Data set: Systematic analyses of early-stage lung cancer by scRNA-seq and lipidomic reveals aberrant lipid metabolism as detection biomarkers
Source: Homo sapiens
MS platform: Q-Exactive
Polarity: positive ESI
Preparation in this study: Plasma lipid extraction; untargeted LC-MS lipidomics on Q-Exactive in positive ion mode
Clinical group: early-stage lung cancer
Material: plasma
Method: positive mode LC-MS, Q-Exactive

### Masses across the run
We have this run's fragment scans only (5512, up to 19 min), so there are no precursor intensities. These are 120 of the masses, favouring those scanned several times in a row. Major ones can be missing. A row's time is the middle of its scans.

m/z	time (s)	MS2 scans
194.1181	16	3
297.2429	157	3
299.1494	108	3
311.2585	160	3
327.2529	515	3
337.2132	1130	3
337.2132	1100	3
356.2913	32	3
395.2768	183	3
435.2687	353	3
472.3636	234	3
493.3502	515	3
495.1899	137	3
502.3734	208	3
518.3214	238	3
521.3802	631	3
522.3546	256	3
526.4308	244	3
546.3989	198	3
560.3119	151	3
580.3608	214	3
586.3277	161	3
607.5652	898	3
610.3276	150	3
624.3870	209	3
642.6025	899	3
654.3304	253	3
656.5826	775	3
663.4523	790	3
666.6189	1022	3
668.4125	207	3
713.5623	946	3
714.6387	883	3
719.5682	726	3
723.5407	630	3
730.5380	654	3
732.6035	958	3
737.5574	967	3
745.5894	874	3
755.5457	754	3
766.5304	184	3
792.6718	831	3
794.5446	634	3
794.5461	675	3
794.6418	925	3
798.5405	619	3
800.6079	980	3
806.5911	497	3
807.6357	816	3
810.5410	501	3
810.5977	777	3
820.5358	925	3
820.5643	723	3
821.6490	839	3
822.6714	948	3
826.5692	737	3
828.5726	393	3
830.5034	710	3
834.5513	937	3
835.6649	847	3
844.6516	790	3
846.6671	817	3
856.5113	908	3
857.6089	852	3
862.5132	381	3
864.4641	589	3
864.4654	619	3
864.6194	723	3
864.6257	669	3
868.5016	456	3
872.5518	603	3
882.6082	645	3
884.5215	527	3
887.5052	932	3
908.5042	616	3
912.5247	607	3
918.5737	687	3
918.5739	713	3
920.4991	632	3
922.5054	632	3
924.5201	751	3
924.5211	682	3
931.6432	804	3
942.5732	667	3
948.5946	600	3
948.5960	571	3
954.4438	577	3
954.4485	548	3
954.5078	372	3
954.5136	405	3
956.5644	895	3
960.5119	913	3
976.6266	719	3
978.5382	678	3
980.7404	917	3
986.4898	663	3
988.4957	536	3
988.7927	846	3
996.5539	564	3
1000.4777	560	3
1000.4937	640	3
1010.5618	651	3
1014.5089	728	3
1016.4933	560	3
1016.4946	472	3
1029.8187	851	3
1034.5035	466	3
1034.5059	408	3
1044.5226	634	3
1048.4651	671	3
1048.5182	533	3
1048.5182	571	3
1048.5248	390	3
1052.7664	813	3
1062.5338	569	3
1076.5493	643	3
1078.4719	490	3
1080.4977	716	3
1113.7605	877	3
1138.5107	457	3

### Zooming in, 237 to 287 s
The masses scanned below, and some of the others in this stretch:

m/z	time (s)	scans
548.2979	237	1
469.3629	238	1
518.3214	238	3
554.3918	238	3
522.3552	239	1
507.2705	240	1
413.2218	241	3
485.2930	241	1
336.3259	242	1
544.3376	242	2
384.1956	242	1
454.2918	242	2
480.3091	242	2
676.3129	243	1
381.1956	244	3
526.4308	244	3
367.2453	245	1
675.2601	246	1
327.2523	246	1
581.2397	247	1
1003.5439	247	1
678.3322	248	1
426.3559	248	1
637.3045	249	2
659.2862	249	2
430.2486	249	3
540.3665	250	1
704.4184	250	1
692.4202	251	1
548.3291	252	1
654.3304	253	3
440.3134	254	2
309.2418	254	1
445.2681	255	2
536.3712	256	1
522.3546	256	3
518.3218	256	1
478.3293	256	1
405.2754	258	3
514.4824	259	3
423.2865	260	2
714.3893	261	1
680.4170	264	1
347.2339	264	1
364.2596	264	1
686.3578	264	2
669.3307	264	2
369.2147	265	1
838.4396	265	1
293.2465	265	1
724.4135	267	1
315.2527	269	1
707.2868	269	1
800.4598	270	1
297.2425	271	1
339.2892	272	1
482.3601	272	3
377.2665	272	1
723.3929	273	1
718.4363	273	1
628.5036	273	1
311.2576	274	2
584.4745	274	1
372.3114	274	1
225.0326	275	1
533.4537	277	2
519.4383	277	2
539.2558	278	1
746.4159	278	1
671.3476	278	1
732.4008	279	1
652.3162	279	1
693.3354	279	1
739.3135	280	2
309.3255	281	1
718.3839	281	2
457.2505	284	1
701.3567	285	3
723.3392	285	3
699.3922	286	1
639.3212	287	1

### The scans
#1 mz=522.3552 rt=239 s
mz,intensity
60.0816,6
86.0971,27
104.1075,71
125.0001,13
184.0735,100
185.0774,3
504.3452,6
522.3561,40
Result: Fragments are those of a lysophosphatidylcholine. Mass fits LPC 18:1, C26H52NO7P, as [M+H]+.
Peaks:
60.0816 = C3H10N+
86.0971 = C5H12N+
104.1075 = C5H14NO+
125.0001 = C2H6O4P+
504.3452 = C26H51NO6P+ loss of H2O
522.3561 = C26H53NO7P+ precursor

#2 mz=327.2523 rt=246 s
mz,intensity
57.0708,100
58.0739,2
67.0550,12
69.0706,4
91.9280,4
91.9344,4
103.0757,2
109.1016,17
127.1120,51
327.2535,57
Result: Ion formula C19H35O4+; adduct and structure open. May be an in-source fragment.
Peaks:
57.0708 = C4H9+
67.0550 = C5H7+
109.1016 = C8H13+
127.1120 = C8H15O+
327.2535 = C19H35O4+ precursor

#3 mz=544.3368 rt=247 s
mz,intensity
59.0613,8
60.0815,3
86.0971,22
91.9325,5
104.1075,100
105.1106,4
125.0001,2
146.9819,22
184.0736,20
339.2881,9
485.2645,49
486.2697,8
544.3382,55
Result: Elutes with scan 1, and the two masses fit one molecule, C26H52NO7P, as [M+H]+ there and [M+Na]+ here. LPC 18:1, C26H52NO7P, [M+Na]+ (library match). Double-bond position and branching are not determined.
Peaks:
86.0971 = C5H12N+
104.1075 = C5H14NO+
146.9819 = C2H5NaO4P+
339.2881 = C19H40NaO3+
485.2645 = C23H43NaO7P+ loss of C3H9N
544.3382 = C26H52NNaO7P+ precursor

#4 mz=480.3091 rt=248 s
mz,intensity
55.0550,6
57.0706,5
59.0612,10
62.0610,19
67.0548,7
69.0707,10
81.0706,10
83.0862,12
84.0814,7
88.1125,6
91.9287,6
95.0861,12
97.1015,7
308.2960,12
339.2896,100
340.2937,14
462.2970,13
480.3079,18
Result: Fragments are those of a lysophosphatidylethanolamine. Mass fits LPE 18:1, C23H46NO7P, as [M+H]+.
Peaks:
55.0550 = C4H7+
57.0706 = C4H9+
62.0610 = C2H8NO+
67.0548 = C5H7+
69.0707 = C5H9+
81.0706 = C6H9+
83.0862 = C6H11+
84.0814 = C5H10N+
88.1125 = C5H14N+
95.0861 = C7H11+
97.1015 = C7H13+
308.2960 = C20H38NO+
339.2896 = C21H39O3+
462.2970 = C23H45NO6P+ loss of H2O
480.3079 = C23H47NO7P+ precursor

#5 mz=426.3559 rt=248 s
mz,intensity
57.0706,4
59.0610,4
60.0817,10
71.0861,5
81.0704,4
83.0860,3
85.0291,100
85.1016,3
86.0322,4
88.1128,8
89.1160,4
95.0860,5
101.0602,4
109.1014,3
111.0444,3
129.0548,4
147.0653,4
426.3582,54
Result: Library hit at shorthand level: CAR 18:1 | C25H47NO4 | [M+H]+. The chain is known only by its carbons and double bonds.
Peaks:
57.0706 = C4H9+
60.0817 = C3H10N+
71.0861 = C5H11+
81.0704 = C6H9+
83.0860 = C6H11+
85.0291 = C4H5O2+
95.0860 = C7H11+
109.1014 = C8H13+
426.3582 = C25H48NO4+ precursor

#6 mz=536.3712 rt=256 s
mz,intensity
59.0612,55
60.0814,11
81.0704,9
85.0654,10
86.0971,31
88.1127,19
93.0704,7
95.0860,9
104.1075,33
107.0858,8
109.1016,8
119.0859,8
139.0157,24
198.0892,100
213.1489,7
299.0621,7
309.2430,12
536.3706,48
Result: Ion formula C27H55NO7P+; adduct and structure open. Likely class: Glycerophospholipids.
Peaks:
60.0814 = C3H10N+
81.0704 = C6H9+
85.0654 = C5H9O+
86.0971 = C5H12N+
88.1127 = C5H14N+
93.0704 = C7H9+
95.0860 = C7H11+
104.1075 = C5H14NO+
107.0858 = C8H11+
109.1016 = C8H13+
119.0859 = C9H11+
139.0157 = C3H8O4P+
198.0892 = C6H17NO4P+
213.1489 = C12H21O3+
309.2430 = C19H33O3+
536.3706 = C27H55NO7P+ precursor

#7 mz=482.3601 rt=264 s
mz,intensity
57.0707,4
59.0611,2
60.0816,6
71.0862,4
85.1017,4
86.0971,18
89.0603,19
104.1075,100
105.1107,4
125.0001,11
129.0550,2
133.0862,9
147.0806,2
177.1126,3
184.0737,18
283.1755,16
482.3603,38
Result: [M+H]+ of C24H52NO6P. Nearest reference: LPC O-16:0; the fit is partial.
Peaks:
57.0707 = C4H9+
60.0816 = C3H10N+
71.0862 = C5H11+
85.1017 = C6H13+
86.0971 = C5H12N+
104.1075 = C5H14NO+
125.0001 = C2H6O4P+
482.3603 = C24H53NO6P+ precursor

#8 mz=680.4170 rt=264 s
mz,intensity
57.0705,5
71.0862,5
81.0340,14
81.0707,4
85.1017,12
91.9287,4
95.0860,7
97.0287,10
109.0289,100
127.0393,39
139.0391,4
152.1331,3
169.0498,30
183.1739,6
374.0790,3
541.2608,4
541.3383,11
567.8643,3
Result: Likely formula C33H58O13 ([M+NH4]+, ion C33H62NO13+). Likely class: Saccharolipids.
Peaks:
57.0705 = C4H9+
71.0862 = C5H11+
81.0340 = C5H5O+
81.0707 = C6H9+
85.1017 = C6H13+
95.0860 = C7H11+
97.0287 = C5H5O2+
109.0289 = C6H5O2+
127.0393 = C6H7O3+
139.0391 = C7H7O3+
169.0498 = C8H9O4+
Candidates for C33H58O13 [M+NH4]+, with the chance of each:
CCCCCCCCCCCC(=O)OC1C(OCC(O)C(O)CO)OC(COC(C)=O)C(OC(C)=O)C1OC(=O)CCCCCC (in silico) (0.13)
Ustilipid E1, CCCCCCCCCCCCCCCC(=O)OC1C(OC(C)=O)C(COC(C)=O)OC(OCC(O)C(O)CO)C1OC(=O)CC (0.03)
none of these (0.84)

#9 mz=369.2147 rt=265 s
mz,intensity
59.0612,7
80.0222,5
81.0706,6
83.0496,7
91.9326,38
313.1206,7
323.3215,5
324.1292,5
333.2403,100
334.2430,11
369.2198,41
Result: Likely formula C19H35ClO3 ([M+Na]+, ion C19H35ClNaO3+).
Peaks:
81.0706 = C6H9+
83.0496 = C5H7O+
333.2403 = C19H34NaO3+ loss of HCl
369.2198 = C19H35ClNaO3+ precursor

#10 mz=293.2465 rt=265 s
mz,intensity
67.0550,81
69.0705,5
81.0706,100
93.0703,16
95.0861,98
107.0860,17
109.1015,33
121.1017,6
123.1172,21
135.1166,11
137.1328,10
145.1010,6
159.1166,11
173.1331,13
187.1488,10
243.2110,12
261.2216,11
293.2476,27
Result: Ion formula C19H33O2+; adduct and structure open.
Peaks:
67.0550 = C5H7+
69.0705 = C5H9+
81.0706 = C6H9+
93.0703 = C7H9+
95.0861 = C7H11+
107.0860 = C8H11+
109.1015 = C8H13+
121.1017 = C9H13+
123.1172 = C9H15+
135.1166 = C10H15+
137.1328 = C10H17+
145.1010 = C11H13+
159.1166 = C12H15+
243.2110 = C18H27+
261.2216 = C18H29O+ loss of CH4O
293.2476 = C19H33O2+ precursor

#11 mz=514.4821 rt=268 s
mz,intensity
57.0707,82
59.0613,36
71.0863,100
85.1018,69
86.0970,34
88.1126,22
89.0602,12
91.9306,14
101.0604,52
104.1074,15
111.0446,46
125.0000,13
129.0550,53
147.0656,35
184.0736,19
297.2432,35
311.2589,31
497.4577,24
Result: Ion formula C31H64NO4+; adduct and structure open.
Peaks:
57.0707 = C4H9+
71.0863 = C5H11+
85.1018 = C6H13+
101.0604 = C5H9O2+
111.0446 = C6H7O2+
129.0550 = C6H9O3+
147.0656 = C6H11O4+
497.4577 = C31H61O4+ loss of NH3

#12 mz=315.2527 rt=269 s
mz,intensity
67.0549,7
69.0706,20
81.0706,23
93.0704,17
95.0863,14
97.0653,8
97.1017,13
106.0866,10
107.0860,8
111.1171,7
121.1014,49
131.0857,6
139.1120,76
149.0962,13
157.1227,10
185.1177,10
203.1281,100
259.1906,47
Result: Putatively Dibutyl sebacate (C18H34O4, [M+H]+): CCCCOC(=O)CCCCCCCCC(=O)OCCCC.
Peaks:
67.0549 = C5H7+
69.0706 = C5H9+
81.0706 = C6H9+
93.0704 = C7H9+
95.0863 = C7H11+
97.0653 = C6H9O+
97.1017 = C7H13+
107.0860 = C8H11+
111.1171 = C8H15+
121.1014 = C9H13+
131.0857 = C10H11+
139.1120 = C9H15O+
149.0962 = C10H13O+
157.1227 = C9H17O2+ from *CCCCC(=O)OCCCC
185.1177 = C10H17O3+
203.1281 = C10H19O4+
259.1906 = C14H27O4+ from *OC(=O)CCCCCCCCC(=O)OCCCC

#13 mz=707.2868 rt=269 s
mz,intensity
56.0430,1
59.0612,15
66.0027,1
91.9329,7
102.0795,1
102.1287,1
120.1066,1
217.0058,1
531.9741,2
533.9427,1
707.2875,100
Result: Best ion formula, uncertain: C34H54KO9P2+. Another ion of the same compound would help confirm this.

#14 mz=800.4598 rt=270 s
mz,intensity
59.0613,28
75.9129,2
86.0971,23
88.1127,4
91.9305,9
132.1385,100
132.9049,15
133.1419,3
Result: By mass alone: 132.1385 C7H18NO+, 86.0971 C5H12N+, 59.0613 C2H7N2+.

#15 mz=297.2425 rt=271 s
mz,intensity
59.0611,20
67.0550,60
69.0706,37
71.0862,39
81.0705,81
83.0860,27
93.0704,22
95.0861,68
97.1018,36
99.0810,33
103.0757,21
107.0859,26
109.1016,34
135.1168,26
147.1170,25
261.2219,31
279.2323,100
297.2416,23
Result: Ion formula C18H33O3+; adduct and structure open.
Peaks:
67.0550 = C5H7+
69.0706 = C5H9+
71.0862 = C5H11+
81.0705 = C6H9+
83.0860 = C6H11+
93.0704 = C7H9+
95.0861 = C7H11+
97.1018 = C7H13+
99.0810 = C6H11O+
103.0757 = C5H11O2+
107.0859 = C8H11+
109.1016 = C8H13+
135.1168 = C10H15+
147.1170 = C11H15+
261.2219 = C18H29O+ loss of 2 H2O
279.2323 = C18H31O2+ loss of H2O
297.2416 = C18H33O3+ precursor

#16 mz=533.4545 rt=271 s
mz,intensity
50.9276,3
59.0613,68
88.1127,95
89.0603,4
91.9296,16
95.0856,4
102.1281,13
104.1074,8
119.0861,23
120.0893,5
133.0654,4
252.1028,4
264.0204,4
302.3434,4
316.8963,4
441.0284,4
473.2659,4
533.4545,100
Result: Ion formula C32H62NaO4+; adduct and structure open. Another ion of the same compound would help confirm this. Much of the strong signal is not assigned to this ion.

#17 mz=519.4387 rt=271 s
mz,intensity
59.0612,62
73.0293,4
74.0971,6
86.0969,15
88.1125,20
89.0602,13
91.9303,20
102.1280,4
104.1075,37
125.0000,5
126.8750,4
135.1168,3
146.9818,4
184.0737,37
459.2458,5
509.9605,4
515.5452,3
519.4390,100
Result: By mass alone: 135.1168 C10H15+, 104.1075 C5H14NO+, 102.1280 C6H16N+, 89.0602 C4H9O2+, 88.1125 C5H14N+, 86.0969 C5H12N+, 74.0971 C4H12N+, 73.0293 C3H5O2+, 59.0612 C2H7N2+. Often a marker: 104.1075 (choline), 89.0602 (polyethylene glycol unit); isomers are possible.

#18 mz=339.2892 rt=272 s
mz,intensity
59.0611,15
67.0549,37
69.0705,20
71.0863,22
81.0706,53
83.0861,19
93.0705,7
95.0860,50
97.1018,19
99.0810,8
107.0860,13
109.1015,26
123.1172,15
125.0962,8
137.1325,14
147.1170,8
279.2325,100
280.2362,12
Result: Ion formula C21H39O3+; adduct and structure open. May be an in-source fragment.
Peaks:
67.0549 = C5H7+
69.0705 = C5H9+
71.0863 = C5H11+
81.0706 = C6H9+
83.0861 = C6H11+
93.0705 = C7H9+
95.0860 = C7H11+
97.1018 = C7H13+
99.0810 = C6H11O+
107.0860 = C8H11+
109.1015 = C8H13+
123.1172 = C9H15+
125.0962 = C8H13O+
137.1325 = C10H17+
147.1170 = C11H15+
279.2325 = C18H31O2+ loss of C3H8O

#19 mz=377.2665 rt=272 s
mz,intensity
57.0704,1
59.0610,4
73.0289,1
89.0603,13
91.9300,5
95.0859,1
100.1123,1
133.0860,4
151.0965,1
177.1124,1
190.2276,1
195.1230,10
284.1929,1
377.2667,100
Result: Ion formula C21H38NaO4+; adduct and structure open. Another ion of the same compound would help confirm this.

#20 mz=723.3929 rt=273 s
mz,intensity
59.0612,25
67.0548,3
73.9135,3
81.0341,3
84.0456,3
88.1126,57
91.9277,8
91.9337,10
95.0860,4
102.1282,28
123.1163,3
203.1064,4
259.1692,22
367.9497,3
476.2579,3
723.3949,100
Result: By mass alone: 102.1282 C6H16N+, 95.0860 C7H11+, 88.1126 C5H14N+, 81.0341 C5H5O+, 59.0612 C2H7N2+.

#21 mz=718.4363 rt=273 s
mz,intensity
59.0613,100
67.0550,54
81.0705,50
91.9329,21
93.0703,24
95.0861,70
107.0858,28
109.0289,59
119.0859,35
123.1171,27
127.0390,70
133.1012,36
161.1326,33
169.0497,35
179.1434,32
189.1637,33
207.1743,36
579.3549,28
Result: By mass alone: 161.1326 C12H17+, 133.1012 C10H13+, 123.1171 C9H15+, 119.0859 C9H11+, 107.0858 C8H11+, 95.0861 C7H11+, 93.0703 C7H9+, 81.0705 C6H9+, 67.0550 C5H7+, 59.0613 C2H7N2+.

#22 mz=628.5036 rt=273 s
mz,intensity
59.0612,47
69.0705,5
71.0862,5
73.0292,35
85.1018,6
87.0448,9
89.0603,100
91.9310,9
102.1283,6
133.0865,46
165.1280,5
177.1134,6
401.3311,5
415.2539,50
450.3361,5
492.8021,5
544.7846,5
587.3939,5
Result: By mass alone: 102.1283 C6H16N+, 89.0603 C4H9O2+, 87.0448 C4H7O2+, 85.1018 C6H13+, 73.0292 C3H5O2+, 71.0862 C5H11+, 59.0612 C2H7N2+. Often a marker: 89.0603 (polyethylene glycol unit); isomers are possible.

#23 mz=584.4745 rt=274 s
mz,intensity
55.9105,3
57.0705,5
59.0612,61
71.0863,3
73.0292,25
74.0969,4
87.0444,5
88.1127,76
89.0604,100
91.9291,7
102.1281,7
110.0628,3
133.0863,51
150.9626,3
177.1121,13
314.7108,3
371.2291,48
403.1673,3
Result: Ion formula C30H66NO9+; adduct and structure open. Likely class: Organooxygen compounds. This scan alone may not settle the call.
Peaks:
57.0705 = C4H9+
73.0292 = C3H5O2+
87.0444 = C4H7O2+
89.0604 = C4H9O2+
133.0863 = C6H13O3+
177.1121 = C8H17O4+
371.2291 = C16H35O9+

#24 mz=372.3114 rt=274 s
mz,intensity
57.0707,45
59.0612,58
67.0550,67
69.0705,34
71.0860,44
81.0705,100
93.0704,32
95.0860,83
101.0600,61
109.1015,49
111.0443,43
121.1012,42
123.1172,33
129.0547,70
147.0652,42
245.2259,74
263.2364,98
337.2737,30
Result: Ion formula C21H42NO4+; adduct and structure open. This scan alone may not settle the call.
Peaks:
57.0707 = C4H9+
67.0550 = C5H7+
69.0705 = C5H9+
71.0860 = C5H11+
81.0705 = C6H9+
93.0704 = C7H9+
95.0860 = C7H11+
101.0600 = C5H9O2+
109.1015 = C8H13+
111.0443 = C6H7O2+
121.1012 = C9H13+
123.1172 = C9H15+
129.0547 = C6H9O3+
147.0652 = C6H11O4+
337.2737 = C21H37O3+ loss of H2O + NH3

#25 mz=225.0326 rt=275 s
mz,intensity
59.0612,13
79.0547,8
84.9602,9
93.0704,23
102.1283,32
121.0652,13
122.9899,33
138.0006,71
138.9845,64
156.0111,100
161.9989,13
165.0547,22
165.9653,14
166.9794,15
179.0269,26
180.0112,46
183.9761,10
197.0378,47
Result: Formula C9H8N2O3S ([M+H]+), rings plus double bonds: 7. No structure assigned.
Peaks:
79.0547 = C6H7+
93.0704 = C7H9+
121.0652 = C8H9O+
138.0006 = C6H4NOS+ loss of C3H5NO2
156.0111 = C6H6NO2S+ loss of C3H3NO
165.0547 = C9H9O3+ loss of N2S
180.0112 = C8H6NO2S+ loss of CH3NO
197.0378 = C8H9N2O2S+ loss of CO

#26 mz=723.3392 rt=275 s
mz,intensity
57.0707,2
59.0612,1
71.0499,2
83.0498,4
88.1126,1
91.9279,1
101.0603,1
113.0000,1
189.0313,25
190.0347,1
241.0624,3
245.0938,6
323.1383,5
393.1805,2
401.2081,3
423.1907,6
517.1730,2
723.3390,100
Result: Likely formula C35H58O10P2 ([M+Na]+, ion C35H58NaO10P2+). Another ion of the same compound would help confirm this.
Peaks:
57.0707 = C4H9+
71.0499 = C4H7O+
83.0498 = C5H7O+
101.0603 = C5H9O2+
517.1730 = C21H36NaO9P2+
723.3390 = C35H58NaO10P2+ precursor

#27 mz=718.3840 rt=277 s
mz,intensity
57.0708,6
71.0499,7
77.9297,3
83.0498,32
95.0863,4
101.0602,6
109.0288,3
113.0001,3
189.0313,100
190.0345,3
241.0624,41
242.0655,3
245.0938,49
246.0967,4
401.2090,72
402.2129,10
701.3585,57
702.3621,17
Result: Elutes with scan 26, and the two masses fit one molecule, C35H58O10P2, as [M+Na]+ there and [M+NH4]+ here. The ion is then C35H62NO10P2+.
Peaks:
57.0708 = C4H9+
71.0499 = C4H7O+
83.0498 = C5H7O+
101.0602 = C5H9O2+
189.0313 = C7H10O4P+
241.0624 = C11H14O4P+
245.0938 = C11H18O4P+
401.2090 = C20H34O6P+
701.3585 = C35H59O10P2+ loss of NH3
Candidates for C35H58O10P2 [M+NH4]+, with the chance of each:
COP(=O)(OCC(CO)(CO)COP(=O)(OC)Oc1ccc(C(C)(C)C)cc1C(C)(C)C)Oc1ccc(C(C)(C)C)cc1C(C)(C)C (in silico) (0.13)
none of these (0.87)

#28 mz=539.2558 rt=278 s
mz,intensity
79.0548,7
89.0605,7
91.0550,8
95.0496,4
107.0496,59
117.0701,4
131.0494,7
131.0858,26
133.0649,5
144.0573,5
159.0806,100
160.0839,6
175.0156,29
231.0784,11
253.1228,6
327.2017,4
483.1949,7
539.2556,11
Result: By mass alone: 131.0858 C10H11+, 91.0550 C7H7+, 89.0605 C4H9O2+, 79.0548 C6H7+. Ranked ion formulas (unconfirmed): C21H39N4O12+ 0.11.

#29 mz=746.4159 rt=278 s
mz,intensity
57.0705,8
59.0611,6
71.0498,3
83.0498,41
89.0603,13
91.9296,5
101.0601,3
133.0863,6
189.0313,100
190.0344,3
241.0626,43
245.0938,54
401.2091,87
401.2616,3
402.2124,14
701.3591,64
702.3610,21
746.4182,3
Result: Neutral losses: C2H7N to 701.3591. By mass alone: 89.0603 C4H9O2+, 83.0498 C5H7O+, 59.0611 C2H7N2+, 57.0705 C4H9+.

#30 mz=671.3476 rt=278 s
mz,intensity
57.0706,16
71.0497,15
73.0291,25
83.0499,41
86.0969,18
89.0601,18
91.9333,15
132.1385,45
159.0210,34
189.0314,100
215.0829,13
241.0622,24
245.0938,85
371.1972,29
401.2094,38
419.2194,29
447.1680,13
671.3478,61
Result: By mass alone: 132.1385 C7H18NO+, 89.0601 C4H9O2+, 86.0969 C5H12N+, 83.0499 C5H7O+, 73.0291 C3H5O2+, 71.0497 C4H7O+, 57.0706 C4H9+. Often a marker: 89.0601 (polyethylene glycol unit), 86.0969 (leucine or isoleucine immonium); isomers are possible. Ranked ion formulas (unconfirmed): C41H48N2NaO5+ 0.10.

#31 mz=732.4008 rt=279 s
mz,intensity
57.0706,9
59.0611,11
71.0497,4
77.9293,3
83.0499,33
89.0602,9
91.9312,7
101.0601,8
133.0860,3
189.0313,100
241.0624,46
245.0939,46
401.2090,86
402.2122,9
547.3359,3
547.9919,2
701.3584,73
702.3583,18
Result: By mass alone: 89.0602 C4H9O2+, 83.0499 C5H7O+, 59.0611 C2H7N2+, 57.0706 C4H9+.

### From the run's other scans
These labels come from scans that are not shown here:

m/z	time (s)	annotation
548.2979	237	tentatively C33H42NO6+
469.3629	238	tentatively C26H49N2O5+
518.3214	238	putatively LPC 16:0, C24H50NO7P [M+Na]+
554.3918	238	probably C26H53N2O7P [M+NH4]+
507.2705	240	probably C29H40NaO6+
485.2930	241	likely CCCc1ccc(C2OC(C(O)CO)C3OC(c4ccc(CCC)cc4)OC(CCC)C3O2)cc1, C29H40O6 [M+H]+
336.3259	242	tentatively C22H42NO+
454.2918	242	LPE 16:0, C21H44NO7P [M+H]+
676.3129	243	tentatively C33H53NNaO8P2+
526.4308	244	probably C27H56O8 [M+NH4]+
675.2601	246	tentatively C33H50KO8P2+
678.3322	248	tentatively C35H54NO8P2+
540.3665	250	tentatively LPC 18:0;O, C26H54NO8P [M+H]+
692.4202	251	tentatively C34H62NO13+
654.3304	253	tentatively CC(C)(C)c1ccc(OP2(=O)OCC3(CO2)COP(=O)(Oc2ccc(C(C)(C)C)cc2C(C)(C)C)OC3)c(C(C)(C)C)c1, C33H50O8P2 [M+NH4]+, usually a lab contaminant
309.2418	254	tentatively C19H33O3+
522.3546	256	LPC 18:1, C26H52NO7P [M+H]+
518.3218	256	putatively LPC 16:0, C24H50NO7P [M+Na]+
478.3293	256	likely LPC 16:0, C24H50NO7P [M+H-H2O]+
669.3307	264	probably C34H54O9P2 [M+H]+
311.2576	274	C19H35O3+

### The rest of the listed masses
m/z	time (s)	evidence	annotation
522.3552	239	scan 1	LPC 18:1, C26H52NO7P [M+H]+
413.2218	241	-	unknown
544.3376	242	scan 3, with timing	probably [M+Na]+ of the molecule that gives 522.3552 (LPC 18:1)
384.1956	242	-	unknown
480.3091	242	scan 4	LPE 18:1, C23H46NO7P [M+H]+
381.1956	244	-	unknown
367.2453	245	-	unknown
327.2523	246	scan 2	C19H35O4+
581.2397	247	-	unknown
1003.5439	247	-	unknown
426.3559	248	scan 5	putatively CAR 18:1, C25H47NO4 [M+H]+
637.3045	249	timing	probably [M+H]+ of the molecule that gives 654.3304 (C33H50O8P2), usually a lab contaminant
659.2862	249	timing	probably [M+Na]+ of the molecule that gives 654.3304 (C33H50O8P2), usually a lab contaminant
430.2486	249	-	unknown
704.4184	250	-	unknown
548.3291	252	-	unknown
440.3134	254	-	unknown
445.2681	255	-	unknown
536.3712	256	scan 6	C27H55NO7P+
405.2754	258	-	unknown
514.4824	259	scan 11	C31H64NO4+
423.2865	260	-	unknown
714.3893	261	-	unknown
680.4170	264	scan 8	probably C33H58O13 [M+NH4]+
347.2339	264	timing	probably [M+H]+ of the molecule that gives 369.2147 (C19H35ClO3)
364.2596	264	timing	probably [M+NH4]+ of the molecule that gives 369.2147 (C19H35ClO3)
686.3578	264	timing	probably [M+NH4]+ of the molecule that gives 669.3307 (C34H54O9P2)
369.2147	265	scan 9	probably C19H35ClO3 [M+Na]+
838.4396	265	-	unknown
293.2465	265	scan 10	C19H33O2+
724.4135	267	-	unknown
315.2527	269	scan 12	putatively Dibutyl sebacate, C18H34O4 [M+H]+, usually a lab contaminant
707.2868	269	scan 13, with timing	probably [M+K]+ of the molecule that gives 669.3307 (C34H54O9P2)
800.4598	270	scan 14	unknown
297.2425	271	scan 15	C18H33O3+
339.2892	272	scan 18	C21H39O3+
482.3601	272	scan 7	tentatively LPC O-16:0 or an isomer, C24H52NO6P [M+H]+
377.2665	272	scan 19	probably C21H38NaO4+
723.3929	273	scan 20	unknown
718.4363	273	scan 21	unknown
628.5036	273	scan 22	unknown
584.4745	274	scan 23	probably C30H66NO9+
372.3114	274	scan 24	probably C21H42NO4+
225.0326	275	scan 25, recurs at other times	probably C9H8N2O3S [M+H]+ (perhaps background, or a peak's tail)
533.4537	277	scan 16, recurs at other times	probably C32H62NaO4+ (the spectrum may be mixed) (perhaps background, or a peak's tail)
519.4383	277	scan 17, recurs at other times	unknown (perhaps background, or a peak's tail)
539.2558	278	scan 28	unknown
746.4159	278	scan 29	unknown
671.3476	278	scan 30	unknown
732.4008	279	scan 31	unknown
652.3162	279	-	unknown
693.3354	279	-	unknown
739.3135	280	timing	probably [M+K]+ of the molecule that gives 718.3839 (C35H58O10P2)
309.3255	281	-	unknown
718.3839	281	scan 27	probably C35H58O10P2 [M+NH4]+
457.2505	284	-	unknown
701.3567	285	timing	probably [M+H]+ of the molecule that gives 718.3839 (C35H58O10P2)
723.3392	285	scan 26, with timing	probably [M+Na]+ of the molecule that gives 718.3839 (C35H58O10P2)
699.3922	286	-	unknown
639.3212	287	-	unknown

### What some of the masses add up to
- At 239 s, 2 masses probably come from one molecule, LPC 18:1 (C26H52NO7P): 522.3552 [M+H]+ and 544.3376 [M+Na]+.
- At 253 s, 3 masses probably come from one molecule, tentatively CC(C)(C)c1ccc(OP2(=O)OCC3(CO2)COP(=O)(Oc2ccc(C(C)(C)C)cc2C(C)(C)C)OC3)c(C(C)(C)C)c1 (C33H50O8P2), usually a lab contaminant: 654.3304 [M+NH4]+, 637.3045 [M+H]+ and 659.2862 [M+Na]+.
- At 264 s, 3 masses probably come from one molecule, C34H54O9P2: 669.3307 [M+H]+, 686.3578 [M+NH4]+ and 707.2868 [M+K]+.
- At 265 s, 3 masses probably come from one molecule, C19H35ClO3: 369.2147 [M+Na]+, 347.2339 [M+H]+ and 364.2596 [M+NH4]+.
- At 281 s, 4 masses probably come from one molecule, C35H58O10P2: 718.3839 [M+NH4]+, 701.3567 [M+H]+, 723.3392 [M+Na]+ and 739.3135 [M+K]+.